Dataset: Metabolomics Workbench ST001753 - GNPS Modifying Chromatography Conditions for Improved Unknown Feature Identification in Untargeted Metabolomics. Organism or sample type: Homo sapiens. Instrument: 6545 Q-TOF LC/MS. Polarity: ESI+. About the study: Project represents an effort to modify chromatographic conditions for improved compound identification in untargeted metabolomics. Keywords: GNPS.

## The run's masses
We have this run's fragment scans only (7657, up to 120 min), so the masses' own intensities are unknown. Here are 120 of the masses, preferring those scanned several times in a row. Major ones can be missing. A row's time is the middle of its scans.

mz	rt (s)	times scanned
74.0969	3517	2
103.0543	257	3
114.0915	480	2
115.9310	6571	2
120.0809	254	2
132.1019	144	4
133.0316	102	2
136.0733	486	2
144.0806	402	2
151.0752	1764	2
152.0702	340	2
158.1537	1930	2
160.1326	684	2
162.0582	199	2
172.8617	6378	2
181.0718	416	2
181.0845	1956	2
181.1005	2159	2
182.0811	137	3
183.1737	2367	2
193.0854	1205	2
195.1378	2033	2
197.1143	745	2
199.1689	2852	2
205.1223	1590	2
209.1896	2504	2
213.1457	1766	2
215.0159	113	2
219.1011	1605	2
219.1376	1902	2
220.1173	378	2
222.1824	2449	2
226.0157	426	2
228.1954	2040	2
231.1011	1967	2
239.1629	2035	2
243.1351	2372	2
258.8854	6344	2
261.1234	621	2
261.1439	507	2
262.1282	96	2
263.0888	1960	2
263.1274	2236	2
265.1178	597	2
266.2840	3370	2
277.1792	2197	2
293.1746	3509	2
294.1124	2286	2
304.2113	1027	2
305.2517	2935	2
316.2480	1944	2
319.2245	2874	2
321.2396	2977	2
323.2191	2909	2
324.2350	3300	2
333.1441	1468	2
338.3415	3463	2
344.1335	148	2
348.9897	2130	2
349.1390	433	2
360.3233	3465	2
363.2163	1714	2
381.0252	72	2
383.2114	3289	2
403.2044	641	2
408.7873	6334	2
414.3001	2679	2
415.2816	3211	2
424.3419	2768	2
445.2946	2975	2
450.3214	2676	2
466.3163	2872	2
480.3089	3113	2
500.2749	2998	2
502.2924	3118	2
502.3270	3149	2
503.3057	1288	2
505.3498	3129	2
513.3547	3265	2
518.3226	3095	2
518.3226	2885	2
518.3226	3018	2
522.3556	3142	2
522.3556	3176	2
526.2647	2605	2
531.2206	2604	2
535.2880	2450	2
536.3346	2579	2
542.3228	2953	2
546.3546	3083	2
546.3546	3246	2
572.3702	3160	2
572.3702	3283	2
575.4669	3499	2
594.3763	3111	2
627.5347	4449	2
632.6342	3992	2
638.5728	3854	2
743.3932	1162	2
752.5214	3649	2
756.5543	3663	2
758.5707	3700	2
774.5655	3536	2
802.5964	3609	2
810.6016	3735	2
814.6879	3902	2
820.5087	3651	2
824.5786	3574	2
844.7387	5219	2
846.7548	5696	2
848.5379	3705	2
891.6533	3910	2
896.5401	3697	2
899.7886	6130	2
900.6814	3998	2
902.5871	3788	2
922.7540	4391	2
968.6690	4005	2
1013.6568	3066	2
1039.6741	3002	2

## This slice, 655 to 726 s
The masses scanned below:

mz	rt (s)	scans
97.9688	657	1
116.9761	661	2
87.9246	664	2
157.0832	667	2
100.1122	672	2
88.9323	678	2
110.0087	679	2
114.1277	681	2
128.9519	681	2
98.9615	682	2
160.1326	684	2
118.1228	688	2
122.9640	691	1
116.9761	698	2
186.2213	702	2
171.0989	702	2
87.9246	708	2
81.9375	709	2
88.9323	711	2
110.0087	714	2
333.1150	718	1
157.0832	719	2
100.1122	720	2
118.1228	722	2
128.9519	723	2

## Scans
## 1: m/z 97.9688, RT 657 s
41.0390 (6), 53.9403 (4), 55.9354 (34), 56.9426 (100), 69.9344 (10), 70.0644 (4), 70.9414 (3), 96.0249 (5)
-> Likely inorganic or metal-containing ion. Estimated probability 0.80.

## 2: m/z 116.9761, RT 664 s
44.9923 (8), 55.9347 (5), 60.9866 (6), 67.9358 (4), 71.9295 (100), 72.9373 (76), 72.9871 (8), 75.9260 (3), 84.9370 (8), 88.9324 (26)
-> Likely inorganic or metal-containing ion. Estimated probability 0.80.

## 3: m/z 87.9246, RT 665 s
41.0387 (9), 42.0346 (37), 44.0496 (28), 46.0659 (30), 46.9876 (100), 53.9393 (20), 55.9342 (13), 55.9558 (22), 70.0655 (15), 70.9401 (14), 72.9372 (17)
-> Likely inorganic or metal-containing ion. Estimated probability 0.80.

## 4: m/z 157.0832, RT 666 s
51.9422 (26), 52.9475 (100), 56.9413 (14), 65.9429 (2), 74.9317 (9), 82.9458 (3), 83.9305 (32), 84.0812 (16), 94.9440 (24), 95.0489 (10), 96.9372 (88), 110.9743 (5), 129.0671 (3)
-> Likely inorganic or metal-containing ion. Estimated probability 0.80.

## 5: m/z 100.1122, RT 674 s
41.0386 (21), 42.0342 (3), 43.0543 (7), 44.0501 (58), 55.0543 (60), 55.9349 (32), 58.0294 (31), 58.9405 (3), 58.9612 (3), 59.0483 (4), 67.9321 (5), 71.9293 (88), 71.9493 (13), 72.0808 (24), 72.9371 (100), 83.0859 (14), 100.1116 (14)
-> Ion C6H14N+, likely [M+H]+ of C6H13N; structure open. Much of the strong signal is not assigned to this ion.

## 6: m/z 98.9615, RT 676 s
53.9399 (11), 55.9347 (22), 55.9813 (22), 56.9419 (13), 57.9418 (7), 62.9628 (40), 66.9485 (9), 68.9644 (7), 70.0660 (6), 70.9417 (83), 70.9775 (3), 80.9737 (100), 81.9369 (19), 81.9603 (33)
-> Likely inorganic or metal-containing ion. Estimated probability 0.80.

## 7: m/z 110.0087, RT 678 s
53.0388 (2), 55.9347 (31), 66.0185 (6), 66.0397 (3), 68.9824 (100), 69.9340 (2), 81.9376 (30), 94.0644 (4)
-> Likely inorganic or metal-containing ion. Estimated probability 0.80.

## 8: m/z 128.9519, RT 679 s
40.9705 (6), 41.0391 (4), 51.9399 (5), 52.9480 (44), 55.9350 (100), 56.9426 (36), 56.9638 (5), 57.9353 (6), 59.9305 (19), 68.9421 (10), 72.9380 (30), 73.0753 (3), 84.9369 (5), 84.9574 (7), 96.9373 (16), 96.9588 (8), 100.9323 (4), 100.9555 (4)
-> Likely inorganic or metal-containing ion. Estimated probability 0.80.

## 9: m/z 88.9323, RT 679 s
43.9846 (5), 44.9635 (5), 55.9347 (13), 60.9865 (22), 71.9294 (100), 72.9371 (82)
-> Likely inorganic or metal-containing ion. Estimated probability 0.80.

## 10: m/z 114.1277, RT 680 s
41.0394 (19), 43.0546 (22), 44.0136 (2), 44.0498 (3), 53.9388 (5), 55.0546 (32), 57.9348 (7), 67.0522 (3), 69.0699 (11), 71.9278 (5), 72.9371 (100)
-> Composition C7H16N+; not identified further. Much of the strong signal is not assigned to this ion.

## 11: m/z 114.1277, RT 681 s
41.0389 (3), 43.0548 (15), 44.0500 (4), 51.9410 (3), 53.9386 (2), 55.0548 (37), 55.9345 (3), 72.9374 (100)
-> Composition C7H16N+; not identified further. Much of the strong signal is not assigned to this ion.

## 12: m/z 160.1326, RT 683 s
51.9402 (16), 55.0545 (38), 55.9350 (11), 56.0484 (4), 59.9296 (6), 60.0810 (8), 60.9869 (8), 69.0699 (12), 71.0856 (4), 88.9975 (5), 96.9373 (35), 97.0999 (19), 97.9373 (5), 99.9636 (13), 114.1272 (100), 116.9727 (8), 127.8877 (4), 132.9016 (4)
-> Ion formula probably C8H18NO2+. This scan alone may not settle the call. Estimated probability 0.83.
Assigned peaks:
  55.0545 = C4H7+
  56.0484 = C3H6N+
  60.0810 = C3H10N+
  69.0699 = C5H9+
  114.1272 = C7H16N+
Candidates for C8H17NO2 [M+H]+, with the chance of each:
  0.20 2-aminooctanoic acid, CCCCCCC(N)C(=O)O
  0.03 N-(1-hydroxyheptan-2-yl)formamide, CCCCCC(CO)NC=O
  0.77 other

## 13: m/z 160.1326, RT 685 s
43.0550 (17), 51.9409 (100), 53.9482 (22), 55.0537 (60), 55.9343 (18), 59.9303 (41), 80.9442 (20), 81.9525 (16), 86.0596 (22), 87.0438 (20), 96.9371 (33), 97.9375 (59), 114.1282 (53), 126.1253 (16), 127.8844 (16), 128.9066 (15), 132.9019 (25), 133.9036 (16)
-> Ion formula probably C8H18NO2+. Much of the strong signal is not assigned to this ion.

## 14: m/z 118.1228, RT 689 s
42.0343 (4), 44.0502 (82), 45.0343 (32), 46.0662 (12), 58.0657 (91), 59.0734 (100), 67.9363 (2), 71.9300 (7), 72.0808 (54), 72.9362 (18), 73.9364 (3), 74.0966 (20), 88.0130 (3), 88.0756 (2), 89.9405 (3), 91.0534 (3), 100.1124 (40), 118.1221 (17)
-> [M+H]+ of C6H15NO, probably N,N-Diethylethanolamine, CCN(CC)CCO. Estimated probability 0.80. Likely class: Organonitrogen compounds.
Assigned peaks:
  42.0343 = C2H4N+
  44.0502 = C2H6N+
  45.0343 = C2H5O+
  58.0657 = C3H8N+
  72.0808 = C4H10N+
  74.0966 = C4H12N+
  100.1124 = C6H14N+
  118.1221 = precursor
Candidates for C6H15NO [M+H]+, with the chance of each:
  0.80 N,N-Diethylethanolamine, CCN(CC)CCO
  0.20 other

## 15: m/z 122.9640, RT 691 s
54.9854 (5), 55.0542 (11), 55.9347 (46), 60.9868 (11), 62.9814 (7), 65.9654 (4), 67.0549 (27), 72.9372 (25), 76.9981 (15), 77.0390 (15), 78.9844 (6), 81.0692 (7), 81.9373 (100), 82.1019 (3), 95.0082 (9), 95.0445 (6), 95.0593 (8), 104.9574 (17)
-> Likely inorganic or metal-containing ion. Estimated probability 0.80.

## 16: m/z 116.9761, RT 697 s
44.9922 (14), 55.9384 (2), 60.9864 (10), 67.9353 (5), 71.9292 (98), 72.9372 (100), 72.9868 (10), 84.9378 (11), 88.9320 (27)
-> Likely inorganic or metal-containing ion. Estimated probability 0.80.

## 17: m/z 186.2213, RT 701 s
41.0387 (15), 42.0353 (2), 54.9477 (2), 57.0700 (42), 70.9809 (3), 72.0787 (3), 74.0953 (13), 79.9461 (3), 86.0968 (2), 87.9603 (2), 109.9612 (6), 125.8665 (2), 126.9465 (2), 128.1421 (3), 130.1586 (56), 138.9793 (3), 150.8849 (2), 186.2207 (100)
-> Ion formula probably C12H28N+. This spectrum alone may not be enough to confirm it. Estimated probability 0.84.
Assigned peaks:
  41.0387 = C3H5+
  57.0700 = C4H9+
  86.0968 = C5H12N+
  130.1586 = C8H20N+
  186.2207 = precursor

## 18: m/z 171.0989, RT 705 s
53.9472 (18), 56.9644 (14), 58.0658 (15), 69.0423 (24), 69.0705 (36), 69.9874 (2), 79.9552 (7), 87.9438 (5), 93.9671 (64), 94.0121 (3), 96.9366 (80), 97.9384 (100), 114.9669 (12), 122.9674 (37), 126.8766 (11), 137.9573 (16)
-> Unknown.

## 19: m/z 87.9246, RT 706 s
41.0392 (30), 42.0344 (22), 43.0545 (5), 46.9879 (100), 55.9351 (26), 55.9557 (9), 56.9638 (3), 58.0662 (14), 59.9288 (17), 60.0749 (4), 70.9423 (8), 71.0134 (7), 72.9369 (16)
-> Likely inorganic or metal-containing ion. This scan alone may not settle the call. Estimated probability 0.78.

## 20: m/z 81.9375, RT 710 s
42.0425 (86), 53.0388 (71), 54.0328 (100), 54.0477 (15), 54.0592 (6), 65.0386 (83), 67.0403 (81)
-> Unknown.

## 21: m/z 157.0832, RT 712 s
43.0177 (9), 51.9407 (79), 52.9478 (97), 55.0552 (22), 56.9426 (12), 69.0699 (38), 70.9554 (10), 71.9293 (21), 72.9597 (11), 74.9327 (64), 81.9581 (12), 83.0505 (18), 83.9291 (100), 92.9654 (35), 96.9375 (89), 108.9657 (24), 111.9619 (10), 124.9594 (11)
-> Unknown.

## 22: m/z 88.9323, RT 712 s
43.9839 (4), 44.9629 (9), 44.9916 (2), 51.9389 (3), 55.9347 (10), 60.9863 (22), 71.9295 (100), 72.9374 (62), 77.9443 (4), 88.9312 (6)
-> Likely inorganic or metal-containing ion. Estimated probability 0.80.

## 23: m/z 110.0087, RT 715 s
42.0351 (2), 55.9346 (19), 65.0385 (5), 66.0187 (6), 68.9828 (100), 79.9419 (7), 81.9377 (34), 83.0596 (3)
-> Likely inorganic or metal-containing ion. Estimated probability 0.80.

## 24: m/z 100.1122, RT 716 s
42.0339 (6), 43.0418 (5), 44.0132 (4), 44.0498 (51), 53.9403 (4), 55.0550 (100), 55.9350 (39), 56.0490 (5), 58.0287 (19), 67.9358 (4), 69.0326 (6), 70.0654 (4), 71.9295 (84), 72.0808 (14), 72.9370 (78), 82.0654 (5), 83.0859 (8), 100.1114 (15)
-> Ion C6H14N+, likely [M+H]+ of C6H13N; structure open.

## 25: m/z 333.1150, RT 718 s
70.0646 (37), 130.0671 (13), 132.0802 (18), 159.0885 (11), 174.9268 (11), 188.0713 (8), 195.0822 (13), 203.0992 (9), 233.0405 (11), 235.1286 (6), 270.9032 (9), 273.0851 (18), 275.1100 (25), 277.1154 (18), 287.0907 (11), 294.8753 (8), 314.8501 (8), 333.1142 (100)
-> Low-mass fragments fit 132.0802 C9H10N+, 70.0646 C4H8N+.

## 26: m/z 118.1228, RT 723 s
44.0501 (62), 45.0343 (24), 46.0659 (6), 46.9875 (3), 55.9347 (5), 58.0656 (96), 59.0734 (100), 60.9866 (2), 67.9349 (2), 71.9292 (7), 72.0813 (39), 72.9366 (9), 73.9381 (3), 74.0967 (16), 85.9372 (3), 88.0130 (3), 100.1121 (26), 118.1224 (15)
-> [M+H]+ of C6H15NO, probably N,N-Diethylethanolamine, CCN(CC)CCO. Estimated probability 0.80. Likely class: Organonitrogen compounds.
Assigned peaks:
  44.0501 = C2H6N+
  45.0343 = C2H5O+
  46.0659 = C2H8N+
  58.0656 = C3H8N+
  72.0813 = C4H10N+
  74.0967 = C4H12N+
  100.1121 = C6H14N+
  118.1224 = precursor
Candidates for C6H15NO [M+H]+, with the chance of each:
  0.80 N,N-Diethylethanolamine, CCN(CC)CCO
  0.20 other

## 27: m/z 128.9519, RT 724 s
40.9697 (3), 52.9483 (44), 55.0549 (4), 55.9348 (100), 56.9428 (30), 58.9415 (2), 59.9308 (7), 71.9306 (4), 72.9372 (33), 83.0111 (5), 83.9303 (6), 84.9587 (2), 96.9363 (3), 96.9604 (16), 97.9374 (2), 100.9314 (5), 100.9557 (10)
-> Likely inorganic or metal-containing ion. Estimated probability 0.80.

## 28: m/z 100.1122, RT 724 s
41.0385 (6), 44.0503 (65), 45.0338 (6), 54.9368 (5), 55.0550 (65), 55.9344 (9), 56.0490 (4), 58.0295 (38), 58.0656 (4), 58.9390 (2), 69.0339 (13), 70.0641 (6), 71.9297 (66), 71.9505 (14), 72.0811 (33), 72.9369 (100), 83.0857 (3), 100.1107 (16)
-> Ion C6H14N+, likely [M+H]+ of C6H13N; structure open. Much of the strong signal is not assigned to this ion.

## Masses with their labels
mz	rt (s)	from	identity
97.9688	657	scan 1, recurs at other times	probably an inorganic or metal-containing ion (perhaps background, or a peak's tail)
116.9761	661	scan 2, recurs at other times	probably an inorganic or metal-containing ion (perhaps background, or a peak's tail)
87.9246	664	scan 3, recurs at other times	probably an inorganic or metal-containing ion (perhaps background, or a peak's tail)
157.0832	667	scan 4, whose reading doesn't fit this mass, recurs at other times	not assigned (perhaps background, or a peak's tail)
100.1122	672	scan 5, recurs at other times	probably C6H13N [M+H]+ (the spectrum may be mixed) (perhaps background, or a peak's tail)
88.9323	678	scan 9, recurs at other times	probably an inorganic or metal-containing ion (perhaps background, or a peak's tail)
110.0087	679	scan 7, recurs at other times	probably an inorganic or metal-containing ion (perhaps background, or a peak's tail)
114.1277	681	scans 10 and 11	probably C7H16N+ (the spectrum may be mixed)
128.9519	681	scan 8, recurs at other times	probably an inorganic or metal-containing ion (perhaps background, or a peak's tail)
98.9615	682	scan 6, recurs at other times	probably an inorganic or metal-containing ion (perhaps background, or a peak's tail)
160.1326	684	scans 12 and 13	tentatively C8H18NO2+
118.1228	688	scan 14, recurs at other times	likely N,N-Diethylethanolamine, C6H15NO [M+H]+, usually a lab contaminant (perhaps background, or a peak's tail)
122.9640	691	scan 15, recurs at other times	probably an inorganic or metal-containing ion (perhaps background, or a peak's tail)
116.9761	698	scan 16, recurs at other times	probably an inorganic or metal-containing ion (perhaps background, or a peak's tail)
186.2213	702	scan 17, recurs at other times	tentatively C12H28N+ (perhaps background, or a peak's tail)
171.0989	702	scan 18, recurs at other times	not assigned (perhaps background, or a peak's tail)
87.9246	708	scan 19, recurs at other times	probably an inorganic or metal-containing ion (perhaps background, or a peak's tail)
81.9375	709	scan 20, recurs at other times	not assigned (perhaps background, or a peak's tail)
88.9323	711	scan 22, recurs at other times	probably an inorganic or metal-containing ion (perhaps background, or a peak's tail)
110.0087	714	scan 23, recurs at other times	probably an inorganic or metal-containing ion (perhaps background, or a peak's tail)
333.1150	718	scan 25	not assigned
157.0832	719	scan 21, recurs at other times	not assigned (perhaps background, or a peak's tail)
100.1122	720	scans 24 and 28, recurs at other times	probably C6H13N [M+H]+ (perhaps background, or a peak's tail)
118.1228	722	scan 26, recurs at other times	likely N,N-Diethylethanolamine, C6H15NO [M+H]+, usually a lab contaminant (perhaps background, or a peak's tail)
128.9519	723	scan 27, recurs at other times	probably an inorganic or metal-containing ion (perhaps background, or a peak's tail)